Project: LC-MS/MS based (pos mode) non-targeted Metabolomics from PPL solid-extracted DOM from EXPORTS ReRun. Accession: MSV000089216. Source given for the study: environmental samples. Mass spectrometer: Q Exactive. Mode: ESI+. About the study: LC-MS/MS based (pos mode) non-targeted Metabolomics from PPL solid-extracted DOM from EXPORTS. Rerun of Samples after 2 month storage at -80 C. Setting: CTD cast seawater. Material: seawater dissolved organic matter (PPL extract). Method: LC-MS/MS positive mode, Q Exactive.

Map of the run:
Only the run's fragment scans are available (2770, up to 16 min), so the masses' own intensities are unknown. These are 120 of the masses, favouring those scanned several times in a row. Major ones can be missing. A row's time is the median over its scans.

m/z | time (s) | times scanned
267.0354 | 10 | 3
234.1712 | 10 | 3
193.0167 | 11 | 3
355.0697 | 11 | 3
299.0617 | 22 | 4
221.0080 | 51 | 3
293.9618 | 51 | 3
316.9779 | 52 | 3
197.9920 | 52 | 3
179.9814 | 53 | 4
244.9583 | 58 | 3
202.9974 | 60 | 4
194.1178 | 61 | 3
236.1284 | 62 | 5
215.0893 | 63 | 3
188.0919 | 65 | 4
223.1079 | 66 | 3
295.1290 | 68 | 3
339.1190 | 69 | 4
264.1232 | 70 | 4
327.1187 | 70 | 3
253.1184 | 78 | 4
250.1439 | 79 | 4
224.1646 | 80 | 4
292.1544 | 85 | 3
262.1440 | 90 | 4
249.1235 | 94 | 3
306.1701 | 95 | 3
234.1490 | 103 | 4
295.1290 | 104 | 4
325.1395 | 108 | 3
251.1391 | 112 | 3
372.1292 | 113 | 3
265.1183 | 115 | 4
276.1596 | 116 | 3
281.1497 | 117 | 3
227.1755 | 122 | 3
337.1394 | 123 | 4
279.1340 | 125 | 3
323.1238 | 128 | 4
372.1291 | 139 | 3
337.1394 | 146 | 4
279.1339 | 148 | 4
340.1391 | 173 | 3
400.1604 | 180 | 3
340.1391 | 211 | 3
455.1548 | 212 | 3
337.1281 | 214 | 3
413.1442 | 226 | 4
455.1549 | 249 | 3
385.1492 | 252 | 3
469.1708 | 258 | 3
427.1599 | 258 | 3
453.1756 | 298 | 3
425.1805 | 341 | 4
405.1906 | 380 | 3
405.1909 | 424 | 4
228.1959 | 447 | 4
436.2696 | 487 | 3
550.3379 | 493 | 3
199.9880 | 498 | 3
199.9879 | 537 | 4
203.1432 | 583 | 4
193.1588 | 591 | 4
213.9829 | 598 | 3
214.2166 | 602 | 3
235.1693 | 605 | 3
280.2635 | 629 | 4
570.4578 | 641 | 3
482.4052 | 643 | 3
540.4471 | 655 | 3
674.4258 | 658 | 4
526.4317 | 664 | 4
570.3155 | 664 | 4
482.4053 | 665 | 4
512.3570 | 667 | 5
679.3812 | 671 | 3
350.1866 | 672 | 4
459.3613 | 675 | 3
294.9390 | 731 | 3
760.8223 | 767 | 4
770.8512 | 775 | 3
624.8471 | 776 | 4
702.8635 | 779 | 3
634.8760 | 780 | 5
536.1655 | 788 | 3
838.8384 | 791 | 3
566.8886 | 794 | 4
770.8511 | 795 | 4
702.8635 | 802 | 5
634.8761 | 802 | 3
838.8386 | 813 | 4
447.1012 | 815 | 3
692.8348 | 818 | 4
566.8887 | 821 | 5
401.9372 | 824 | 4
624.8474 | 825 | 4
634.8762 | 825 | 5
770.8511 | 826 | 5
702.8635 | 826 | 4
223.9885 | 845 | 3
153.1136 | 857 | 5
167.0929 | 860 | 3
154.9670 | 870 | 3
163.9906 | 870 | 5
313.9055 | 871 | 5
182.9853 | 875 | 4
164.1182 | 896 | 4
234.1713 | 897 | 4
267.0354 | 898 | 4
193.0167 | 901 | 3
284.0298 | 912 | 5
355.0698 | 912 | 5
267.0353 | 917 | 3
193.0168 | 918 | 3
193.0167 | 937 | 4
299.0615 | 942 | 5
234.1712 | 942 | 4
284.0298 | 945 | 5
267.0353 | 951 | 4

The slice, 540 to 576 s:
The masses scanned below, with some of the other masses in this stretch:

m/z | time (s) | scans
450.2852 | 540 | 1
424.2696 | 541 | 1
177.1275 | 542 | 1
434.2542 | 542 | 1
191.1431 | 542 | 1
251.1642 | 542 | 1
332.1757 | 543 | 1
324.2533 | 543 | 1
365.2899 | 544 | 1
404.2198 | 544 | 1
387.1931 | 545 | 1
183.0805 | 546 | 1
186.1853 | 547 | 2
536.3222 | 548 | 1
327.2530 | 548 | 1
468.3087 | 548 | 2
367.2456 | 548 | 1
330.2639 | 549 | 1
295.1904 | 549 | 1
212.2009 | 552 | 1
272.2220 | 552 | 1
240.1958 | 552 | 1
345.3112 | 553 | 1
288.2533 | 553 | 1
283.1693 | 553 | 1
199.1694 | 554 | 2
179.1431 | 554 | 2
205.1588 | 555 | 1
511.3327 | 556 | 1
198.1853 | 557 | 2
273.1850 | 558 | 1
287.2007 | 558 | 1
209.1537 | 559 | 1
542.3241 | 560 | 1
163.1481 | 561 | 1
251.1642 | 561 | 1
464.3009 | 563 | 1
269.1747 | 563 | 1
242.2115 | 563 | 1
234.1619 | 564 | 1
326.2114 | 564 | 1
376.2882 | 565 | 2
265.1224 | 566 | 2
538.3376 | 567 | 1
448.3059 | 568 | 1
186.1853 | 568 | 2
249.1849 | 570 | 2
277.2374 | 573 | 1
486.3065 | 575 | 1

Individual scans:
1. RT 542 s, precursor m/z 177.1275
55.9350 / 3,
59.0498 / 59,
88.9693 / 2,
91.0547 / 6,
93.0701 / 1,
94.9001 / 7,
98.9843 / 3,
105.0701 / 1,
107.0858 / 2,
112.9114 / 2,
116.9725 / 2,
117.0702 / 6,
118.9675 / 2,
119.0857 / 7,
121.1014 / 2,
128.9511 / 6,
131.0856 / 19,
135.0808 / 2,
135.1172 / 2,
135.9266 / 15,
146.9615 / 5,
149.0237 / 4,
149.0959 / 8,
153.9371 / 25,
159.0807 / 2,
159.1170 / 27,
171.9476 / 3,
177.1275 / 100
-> Composition C12H17O+; not identified further.
Assigned peaks:
  177.1275 precursor
  159.1170 C12H15+ (loss of H2O)
  149.0959 C10H13O+ (loss of C2H4)
  131.0856 C10H11+ (loss of C2H6O)
  119.0857 C9H11+ (loss of C3H6O)
  117.0702 C9H9+ (loss of C3H8O)
  91.0547 C7H7+ (loss of C5H10O)
  59.0498 C3H7O+

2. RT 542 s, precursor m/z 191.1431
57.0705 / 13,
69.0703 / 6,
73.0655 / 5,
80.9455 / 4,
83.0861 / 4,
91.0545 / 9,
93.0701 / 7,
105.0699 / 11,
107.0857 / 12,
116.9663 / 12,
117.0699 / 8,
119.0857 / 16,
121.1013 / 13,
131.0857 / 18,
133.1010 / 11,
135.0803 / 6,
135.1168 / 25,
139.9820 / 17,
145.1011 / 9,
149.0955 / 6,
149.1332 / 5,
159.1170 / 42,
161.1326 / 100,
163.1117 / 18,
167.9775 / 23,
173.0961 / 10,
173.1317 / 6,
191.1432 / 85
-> Composition C13H19O+; not identified further. Possibly formed in the source.
Assigned peaks:
  191.1432 precursor
  163.1117 C11H15O+ (loss of C2H4)
  161.1326 C12H17+ (loss of CH2O)
  159.1170 C12H15+ (loss of CH4O)
  149.1332 C11H17+ (loss of C2H2O)
  145.1011 C11H13+ (loss of C2H6O)
  135.1168 C10H15+ (loss of C3H4O)
  135.0803 C9H11O+ (loss of C4H8)
  133.1010 C10H13+ (loss of C3H6O)
  131.0857 C10H11+ (loss of C3H8O)
  121.1013 C9H13+ (loss of C4H6O)
  119.0857 C9H11+ (loss of C4H8O)
  117.0699 C9H9+ (loss of C4H10O)
  107.0857 C8H11+ (loss of C5H8O)
  105.0699 C8H9+ (loss of C5H10O)
  93.0701 C7H9+ (loss of C6H10O)
  91.0545 C7H7+
  73.0655 C4H9O+
  69.0703 C5H9+
  57.0705 C4H9+

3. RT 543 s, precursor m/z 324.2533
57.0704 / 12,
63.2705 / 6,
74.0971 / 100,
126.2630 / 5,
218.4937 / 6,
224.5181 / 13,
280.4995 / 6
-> Composition C19H34NO3+; not identified further.
Assigned peaks:
  74.0971 C4H12N+
  57.0704 C4H9+

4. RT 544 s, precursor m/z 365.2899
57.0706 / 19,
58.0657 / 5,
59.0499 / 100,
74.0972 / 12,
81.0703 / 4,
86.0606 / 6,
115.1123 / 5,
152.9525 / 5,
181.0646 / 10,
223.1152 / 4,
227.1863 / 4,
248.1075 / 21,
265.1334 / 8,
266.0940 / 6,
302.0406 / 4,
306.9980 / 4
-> Ion C19H41O6+, likely [M+H]+ of C19H40O6; structure open. Class: Organooxygen compounds.
Possible structures for C19H40O6 [M+H]+ (probability):
  5,8,11,14-tetramethyl-4,7,10,13,16-pentaoxaicosan-2-ol, CCCCOCC(C)OCC(C)OCC(C)OCC(C)OCC(C)O, p=0.18
  CCCCOC(C)COC(C)COC(C)COC(C)COC(C)CO, p=0.08
  other, p=0.74
Assigned peaks:
  115.1123 C7H15O+
  81.0703 C6H9+
  59.0499 C3H7O+
  57.0706 C4H9+

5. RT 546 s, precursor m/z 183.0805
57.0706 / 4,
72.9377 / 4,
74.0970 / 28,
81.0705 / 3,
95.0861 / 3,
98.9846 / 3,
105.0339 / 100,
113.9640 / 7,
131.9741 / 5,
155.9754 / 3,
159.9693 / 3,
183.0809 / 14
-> Benzophenone, O=C(c1ccccc1)c1ccccc1; C13H10O, [M+H]+. No standard was run. Class: Benzene and substituted derivatives.
Possible structures for C13H10O [M+H]+ (probability):
  Benzophenone, O=C(c1ccccc1)c1ccccc1, p=0.96
  other, p=0.04
Assigned peaks:
  183.0809 precursor
  105.0339 C7H5O+ benzoyl

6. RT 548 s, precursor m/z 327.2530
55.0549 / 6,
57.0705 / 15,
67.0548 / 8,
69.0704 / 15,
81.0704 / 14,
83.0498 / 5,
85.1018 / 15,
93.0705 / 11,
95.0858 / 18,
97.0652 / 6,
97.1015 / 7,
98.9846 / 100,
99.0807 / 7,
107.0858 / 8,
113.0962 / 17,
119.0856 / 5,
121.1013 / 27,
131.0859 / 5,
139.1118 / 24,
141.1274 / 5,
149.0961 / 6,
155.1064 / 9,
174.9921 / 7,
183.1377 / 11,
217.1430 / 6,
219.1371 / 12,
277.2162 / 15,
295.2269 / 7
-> Ion C19H35O4+, likely [M+H]+ of C19H34O4; structure open.
Assigned peaks:
  295.2269 C18H31O3+ (loss of CH4O)
  277.2162 C18H29O2+
  183.1377 C11H19O2+
  155.1064 C9H15O2+
  149.0961 C10H13O+
  141.1274 C9H17O+
  139.1118 C9H15O+
  131.0859 C10H11+
  121.1013 C9H13+
  119.0856 C9H11+
  113.0962 C7H13O+
  107.0858 C8H11+
  99.0807 C6H11O+
  97.1015 C7H13+
  97.0652 C6H9O+
  95.0858 C7H11+
  93.0705 C7H9+
  85.1018 C6H13+
  83.0498 C5H7O+
  81.0704 C6H9+
  69.0704 C5H9+
  67.0548 C5H7+
  57.0705 C4H9+
  55.0549 C4H7+

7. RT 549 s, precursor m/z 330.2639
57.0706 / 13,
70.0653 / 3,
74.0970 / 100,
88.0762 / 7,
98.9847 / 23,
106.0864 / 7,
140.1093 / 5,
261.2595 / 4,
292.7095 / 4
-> Composition C18H36NO4+; not identified further.
Assigned peaks:
  106.0864 C4H12NO2+
  88.0762 C4H10NO+
  74.0970 C4H12N+
  57.0706 C4H9+

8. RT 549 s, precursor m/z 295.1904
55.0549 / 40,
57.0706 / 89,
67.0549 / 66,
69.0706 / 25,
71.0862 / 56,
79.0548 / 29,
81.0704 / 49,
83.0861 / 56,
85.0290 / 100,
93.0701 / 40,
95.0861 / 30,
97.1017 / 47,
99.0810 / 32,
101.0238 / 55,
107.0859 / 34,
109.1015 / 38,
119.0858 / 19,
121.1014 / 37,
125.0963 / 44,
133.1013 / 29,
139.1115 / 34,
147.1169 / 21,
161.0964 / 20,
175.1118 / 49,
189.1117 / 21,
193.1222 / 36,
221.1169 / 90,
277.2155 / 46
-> Composition C17H27O4+; not identified further.
Assigned peaks:
  193.1222 C12H17O2+
  175.1118 C12H15O+
  161.0964 C11H13O+
  147.1169 C11H15+
  139.1115 C9H15O+
  133.1013 C10H13+
  125.0963 C8H13O+
  121.1014 C9H13+
  119.0858 C9H11+
  109.1015 C8H13+
  107.0859 C8H11+
  101.0238 C4H5O3+
  99.0810 C6H11O+
  97.1017 C7H13+
  95.0861 C7H11+
  93.0701 C7H9+
  85.0290 C4H5O2+
  83.0861 C6H11+
  81.0704 C6H9+
  79.0548 C6H7+
  71.0862 C5H11+
  69.0706 C5H9+
  67.0549 C5H7+
  57.0706 C4H9+
  55.0549 C4H7+

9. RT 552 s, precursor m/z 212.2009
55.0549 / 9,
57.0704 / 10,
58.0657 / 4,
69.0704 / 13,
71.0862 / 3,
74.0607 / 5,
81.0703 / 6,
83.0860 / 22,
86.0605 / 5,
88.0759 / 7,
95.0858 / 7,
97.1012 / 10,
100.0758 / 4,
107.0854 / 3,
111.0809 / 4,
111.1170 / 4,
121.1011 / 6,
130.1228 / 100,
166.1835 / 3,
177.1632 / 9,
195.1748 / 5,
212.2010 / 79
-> Composition C13H26NO+; not identified further.
Assigned peaks:
  212.2010 precursor
  195.1748 C13H23O+ (loss of NH3)
  130.1228 C7H16NO+ (loss of C6H10)
  100.0758 C5H10NO+
  97.1012 C7H13+
  95.0858 C7H11+
  88.0759 C4H10NO+
  86.0605 C4H8NO+
  83.0860 C6H11+
  81.0703 C6H9+
  74.0607 C3H8NO+
  69.0704 C5H9+
  57.0704 C4H9+
  55.0549 C4H7+

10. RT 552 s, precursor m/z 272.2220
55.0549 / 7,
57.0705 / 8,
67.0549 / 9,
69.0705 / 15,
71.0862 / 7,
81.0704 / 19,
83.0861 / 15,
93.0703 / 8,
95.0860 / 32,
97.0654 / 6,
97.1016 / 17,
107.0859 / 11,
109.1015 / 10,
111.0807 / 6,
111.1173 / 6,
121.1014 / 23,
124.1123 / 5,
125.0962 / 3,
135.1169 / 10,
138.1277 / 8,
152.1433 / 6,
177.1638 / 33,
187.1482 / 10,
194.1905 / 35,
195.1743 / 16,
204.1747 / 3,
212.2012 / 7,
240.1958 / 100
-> Ion C15H30NO3+, likely [M+H]+ of C15H29NO3; structure open.
Assigned peaks:
  240.1958 C14H26NO2+ (loss of CH4O)
  212.2012 C13H26NO+ (loss of C2H4O2)
  195.1743 C13H23O+ (loss of C2H7NO2)
  194.1905 C13H24N+ (loss of C2H6O3)
  187.1482 C14H19+
  177.1638 C13H21+
  152.1433 C10H18N+
  138.1277 C9H16N+
  135.1169 C10H15+
  124.1123 C8H14N+
  121.1014 C9H13+
  111.1173 C8H15+
  111.0807 C7H11O+
  109.1015 C8H13+
  107.0859 C8H11+
  97.1016 C7H13+
  97.0654 C6H9O+
  95.0860 C7H11+
  93.0703 C7H9+
  83.0861 C6H11+
  81.0704 C6H9+
  71.0862 C5H11+
  69.0705 C5H9+
  67.0549 C5H7+
  57.0705 C4H9+
  55.0549 C4H7+

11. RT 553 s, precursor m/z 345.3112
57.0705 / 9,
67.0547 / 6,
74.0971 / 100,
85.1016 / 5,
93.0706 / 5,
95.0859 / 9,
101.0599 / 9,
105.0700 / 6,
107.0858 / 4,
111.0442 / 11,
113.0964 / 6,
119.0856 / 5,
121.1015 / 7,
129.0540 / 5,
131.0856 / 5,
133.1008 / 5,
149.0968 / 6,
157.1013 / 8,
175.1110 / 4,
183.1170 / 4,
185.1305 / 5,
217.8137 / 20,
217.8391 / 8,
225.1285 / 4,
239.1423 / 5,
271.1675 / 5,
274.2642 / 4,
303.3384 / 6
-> Tentative composition C19H41N2O3+. A better scan would help confirm this.
Assigned peaks:
  157.1013 C12H13+
  149.0968 C10H13O+
  133.1008 C10H13+
  131.0856 C10H11+
  121.1015 C9H13+
  119.0856 C9H11+
  113.0964 C7H13O+
  111.0442 C6H7O2+
  107.0858 C8H11+
  105.0700 C8H9+
  101.0599 C5H9O2+
  95.0859 C7H11+
  93.0706 C7H9+
  85.1016 C6H13+
  74.0971 C4H12N+
  67.0547 C5H7+
  57.0705 C4H9+

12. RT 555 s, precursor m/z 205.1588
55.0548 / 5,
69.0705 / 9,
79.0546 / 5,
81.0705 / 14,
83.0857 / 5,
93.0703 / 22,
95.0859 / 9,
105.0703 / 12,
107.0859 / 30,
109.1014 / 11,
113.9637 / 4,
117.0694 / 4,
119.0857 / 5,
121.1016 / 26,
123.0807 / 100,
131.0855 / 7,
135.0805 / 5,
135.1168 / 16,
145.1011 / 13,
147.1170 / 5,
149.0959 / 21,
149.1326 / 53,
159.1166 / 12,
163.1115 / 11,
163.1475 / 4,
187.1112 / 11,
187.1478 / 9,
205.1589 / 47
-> Composition C14H21O+; not identified further.
Assigned peaks:
  205.1589 precursor
  187.1478 C14H19+ (loss of H2O)
  163.1115 C11H15O+ (loss of C3H6)
  159.1166 C12H15+ (loss of C2H6O)
  149.1326 C11H17+ (loss of C3H4O)
  149.0959 C10H13O+ (loss of C4H8)
  147.1170 C11H15+ (loss of C3H6O)
  145.1011 C11H13+ (loss of C3H8O)
  135.1168 C10H15+ (loss of C4H6O)
  135.0805 C9H11O+ (loss of C5H10)
  131.0855 C10H11+ (loss of C4H10O)
  123.0807 C8H11O+ (loss of C6H10)
  121.1016 C9H13+ (loss of C5H8O)
  119.0857 C9H11+ (loss of C5H10O)
  117.0694 C9H9+ (loss of C5H12O)
  109.1014 C8H13+ (loss of C6H8O)
  107.0859 C8H11+ (loss of C6H10O)
  105.0703 C8H9+
  95.0859 C7H11+
  93.0703 C7H9+
  83.0857 C6H11+
  81.0705 C6H9+
  79.0546 C6H7+
  69.0705 C5H9+
  55.0548 C4H7+

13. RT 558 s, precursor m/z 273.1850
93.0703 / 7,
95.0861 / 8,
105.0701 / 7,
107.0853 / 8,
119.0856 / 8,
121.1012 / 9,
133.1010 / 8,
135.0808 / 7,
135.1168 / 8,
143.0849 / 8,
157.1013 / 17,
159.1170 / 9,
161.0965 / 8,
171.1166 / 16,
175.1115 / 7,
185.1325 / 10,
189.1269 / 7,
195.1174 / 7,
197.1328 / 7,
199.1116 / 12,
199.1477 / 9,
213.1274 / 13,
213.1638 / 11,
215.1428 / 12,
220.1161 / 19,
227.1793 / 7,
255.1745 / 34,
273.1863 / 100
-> Composition C18H25O2+; not identified further.
Assigned peaks:
  273.1863 precursor
  255.1745 C18H23O+ (loss of H2O)
  227.1793 C17H23+ (loss of CH2O2)
  215.1428 C15H19O+ (loss of C3H6O)
  213.1638 C16H21+ (loss of C2H4O2)
  213.1274 C15H17O+ (loss of C3H8O)
  199.1116 C14H15O+ (loss of C4H10O)
  197.1328 C15H17+ (loss of C3H8O2)
  195.1174 C15H15+
  185.1325 C14H17+ (loss of C4H8O2)
  175.1115 C12H15O+ (loss of C6H10O)
  171.1166 C13H15+
  161.0965 C11H13O+
  159.1170 C12H15+
  157.1013 C12H13+
  135.1168 C10H15+
  135.0808 C9H11O+
  133.1010 C10H13+
  121.1012 C9H13+
  119.0856 C9H11+
  107.0853 C8H11+
  105.0701 C8H9+
  95.0861 C7H11+
  93.0703 C7H9+

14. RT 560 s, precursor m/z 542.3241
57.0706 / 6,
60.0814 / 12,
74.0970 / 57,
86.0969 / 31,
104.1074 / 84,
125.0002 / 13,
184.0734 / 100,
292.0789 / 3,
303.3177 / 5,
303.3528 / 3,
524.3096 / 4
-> Level 3: LPC 20:5 | C28H48NO7P | [M+H]+. The chain is known only by its carbons and double bonds.
Assigned peaks:
  184.0734 C5H15NO4P+
  125.0002 C2H6O4P+
  104.1074 C5H14NO+
  86.0969 C5H12N+
  74.0970 C4H12N+
  60.0814 C3H10N+
  57.0706 C4H9+

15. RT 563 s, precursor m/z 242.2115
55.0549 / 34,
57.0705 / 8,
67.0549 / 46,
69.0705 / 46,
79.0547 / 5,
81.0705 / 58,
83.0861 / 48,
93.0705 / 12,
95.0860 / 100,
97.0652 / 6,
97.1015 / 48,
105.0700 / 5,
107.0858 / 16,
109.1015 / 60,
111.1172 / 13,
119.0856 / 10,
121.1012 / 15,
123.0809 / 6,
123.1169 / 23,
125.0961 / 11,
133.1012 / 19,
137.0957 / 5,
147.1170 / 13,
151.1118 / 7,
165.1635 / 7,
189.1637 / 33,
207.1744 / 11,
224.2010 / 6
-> Composition C14H28NO2+; not identified further.
Assigned peaks:
  224.2010 C14H26NO+ (loss of H2O)
  207.1744 C14H23O+ (loss of H2O + NH3)
  189.1637 C14H21+ (loss of 2 H2O + NH3)
  165.1635 C12H21+ (loss of C2H7NO2)
  147.1170 C11H15+
  133.1012 C10H13+
  125.0961 C8H13O+
  123.1169 C9H15+
  123.0809 C8H11O+
  121.1012 C9H13+
  119.0856 C9H11+
  111.1172 C8H15+
  109.1015 C8H13+
  107.0858 C8H11+
  105.0700 C8H9+
  97.1015 C7H13+
  97.0652 C6H9O+
  95.0860 C7H11+
  93.0705 C7H9+
  83.0861 C6H11+
  81.0705 C6H9+
  79.0547 C6H7+
  69.0705 C5H9+
  67.0549 C5H7+
  57.0705 C4H9+
  55.0549 C4H7+

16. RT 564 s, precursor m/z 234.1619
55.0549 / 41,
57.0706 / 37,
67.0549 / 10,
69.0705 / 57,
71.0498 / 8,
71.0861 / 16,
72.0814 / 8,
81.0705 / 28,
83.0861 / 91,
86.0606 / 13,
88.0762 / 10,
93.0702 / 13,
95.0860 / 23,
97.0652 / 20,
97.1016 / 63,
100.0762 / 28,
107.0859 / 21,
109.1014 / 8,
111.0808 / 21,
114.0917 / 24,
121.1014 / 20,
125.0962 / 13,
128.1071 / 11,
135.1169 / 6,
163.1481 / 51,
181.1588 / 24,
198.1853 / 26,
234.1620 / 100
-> Tentative composition C12H25ClNO+.
Possible structures for C12H24ClNO [M+H]+ (probability):
  12-chlorododecanamide, NC(=O)CCCCCCCCCCCCl, p=0.37
  other, p=0.63
Assigned peaks:
  234.1620 precursor
  198.1853 C12H24NO+ (loss of HCl)
  128.1071 C7H14NO+
  125.0962 C8H13O+
  121.1014 C9H13+
  114.0917 C6H12NO+
  111.0808 C7H11O+
  109.1014 C8H13+
  107.0859 C8H11+
  100.0762 C5H10NO+
  97.1016 C7H13+
  97.0652 C6H9O+
  95.0860 C7H11+
  93.0702 C7H9+
  88.0762 C4H10NO+
  86.0606 C4H8NO+
  83.0861 C6H11+
  81.0705 C6H9+
  72.0814 C4H10N+
  71.0861 C5H11+
  71.0498 C4H7O+
  69.0705 C5H9+
  67.0549 C5H7+
  57.0706 C4H9+
  55.0549 C4H7+

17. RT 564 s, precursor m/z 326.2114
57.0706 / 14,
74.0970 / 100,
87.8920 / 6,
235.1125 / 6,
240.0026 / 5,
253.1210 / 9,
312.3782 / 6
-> Composition C21H28NO2+; not identified further.
Assigned peaks:
  74.0970 C4H12N+
  57.0706 C4H9+

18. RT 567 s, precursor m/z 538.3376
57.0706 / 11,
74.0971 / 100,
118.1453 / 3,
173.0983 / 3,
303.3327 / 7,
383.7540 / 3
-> Small ions: 74.0971 C4H12N+. Ranked ion formulas (unconfirmed): C29H48NO8+, score 0.33. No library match.

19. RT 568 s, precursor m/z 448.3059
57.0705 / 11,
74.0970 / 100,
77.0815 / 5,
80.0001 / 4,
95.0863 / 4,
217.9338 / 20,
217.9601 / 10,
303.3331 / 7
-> Tentative composition C26H42NO5+.
Assigned peaks:
  74.0970 C4H12N+
  57.0705 C4H9+

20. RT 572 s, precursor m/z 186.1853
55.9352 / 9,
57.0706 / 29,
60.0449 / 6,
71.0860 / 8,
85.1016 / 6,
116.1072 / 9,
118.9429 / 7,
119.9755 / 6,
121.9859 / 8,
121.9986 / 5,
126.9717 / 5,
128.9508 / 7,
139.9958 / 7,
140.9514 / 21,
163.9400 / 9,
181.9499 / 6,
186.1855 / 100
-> Ion C11H24NO+, likely [M+H]+ of C11H23NO; structure open.

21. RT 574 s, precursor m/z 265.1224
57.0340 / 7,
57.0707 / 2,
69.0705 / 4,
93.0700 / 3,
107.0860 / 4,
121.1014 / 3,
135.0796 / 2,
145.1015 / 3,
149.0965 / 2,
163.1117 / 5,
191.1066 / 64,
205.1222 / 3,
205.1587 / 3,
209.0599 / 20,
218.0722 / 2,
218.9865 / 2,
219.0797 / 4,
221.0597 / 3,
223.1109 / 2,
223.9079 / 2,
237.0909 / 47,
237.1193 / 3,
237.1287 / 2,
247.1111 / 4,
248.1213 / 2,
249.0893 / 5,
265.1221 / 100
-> Ion C18H17O2+, likely [M+H]+ of C18H16O2; structure open.
Assigned peaks:
  265.1221 precursor
  237.0909 C16H13O2+ (loss of C2H4)
  221.0597 C15H9O2+ (loss of C3H8)
  209.0599 C14H9O2+ (loss of C4H8)
  145.1015 C11H13+
  107.0860 C8H11+
  93.0700 C7H9+
  69.0705 C5H9+
  57.0340 C3H5O+

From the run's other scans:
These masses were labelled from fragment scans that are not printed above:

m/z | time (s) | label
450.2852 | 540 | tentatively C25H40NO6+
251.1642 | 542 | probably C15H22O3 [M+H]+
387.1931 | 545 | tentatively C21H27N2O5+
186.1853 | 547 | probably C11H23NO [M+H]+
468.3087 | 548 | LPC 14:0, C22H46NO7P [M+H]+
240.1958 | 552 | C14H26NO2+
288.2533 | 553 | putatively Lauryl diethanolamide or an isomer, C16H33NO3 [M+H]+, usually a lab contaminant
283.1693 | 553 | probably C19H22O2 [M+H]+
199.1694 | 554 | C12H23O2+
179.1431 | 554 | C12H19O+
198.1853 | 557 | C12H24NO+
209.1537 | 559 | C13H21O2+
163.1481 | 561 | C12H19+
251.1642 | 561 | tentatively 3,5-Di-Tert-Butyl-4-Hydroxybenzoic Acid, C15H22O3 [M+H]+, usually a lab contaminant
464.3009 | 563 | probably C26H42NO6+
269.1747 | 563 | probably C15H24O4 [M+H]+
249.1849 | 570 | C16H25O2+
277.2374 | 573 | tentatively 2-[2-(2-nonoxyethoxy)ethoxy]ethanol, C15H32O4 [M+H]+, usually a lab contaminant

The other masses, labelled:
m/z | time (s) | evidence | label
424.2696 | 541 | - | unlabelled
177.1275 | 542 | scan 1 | C12H17O+
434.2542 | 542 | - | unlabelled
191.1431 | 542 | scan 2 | C13H19O+
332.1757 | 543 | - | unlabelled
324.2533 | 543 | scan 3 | C19H34NO3+
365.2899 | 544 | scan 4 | probably C19H40O6 [M+H]+
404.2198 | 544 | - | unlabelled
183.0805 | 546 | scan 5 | Benzophenone, C13H10O [M+H]+, usually a lab contaminant
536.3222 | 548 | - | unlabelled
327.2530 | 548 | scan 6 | probably C19H34O4 [M+H]+
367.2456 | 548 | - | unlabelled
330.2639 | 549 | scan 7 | C18H36NO4+
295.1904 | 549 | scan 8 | C17H27O4+
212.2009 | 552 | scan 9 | C13H26NO+
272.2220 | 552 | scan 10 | probably C15H29NO3 [M+H]+
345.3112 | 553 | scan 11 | tentatively C19H41N2O3+
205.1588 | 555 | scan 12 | C14H21O+
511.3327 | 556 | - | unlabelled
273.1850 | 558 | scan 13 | C18H25O2+
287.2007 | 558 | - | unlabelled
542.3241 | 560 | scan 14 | LPC 20:5, C28H48NO7P [M+H]+
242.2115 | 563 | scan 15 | C14H28NO2+
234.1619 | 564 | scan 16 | tentatively C12H25ClNO+
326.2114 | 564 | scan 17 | C21H28NO2+
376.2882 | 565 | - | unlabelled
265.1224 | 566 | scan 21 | probably C18H16O2 [M+H]+
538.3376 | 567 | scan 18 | unlabelled
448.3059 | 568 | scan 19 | tentatively C26H42NO5+
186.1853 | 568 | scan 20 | probably C11H23NO [M+H]+
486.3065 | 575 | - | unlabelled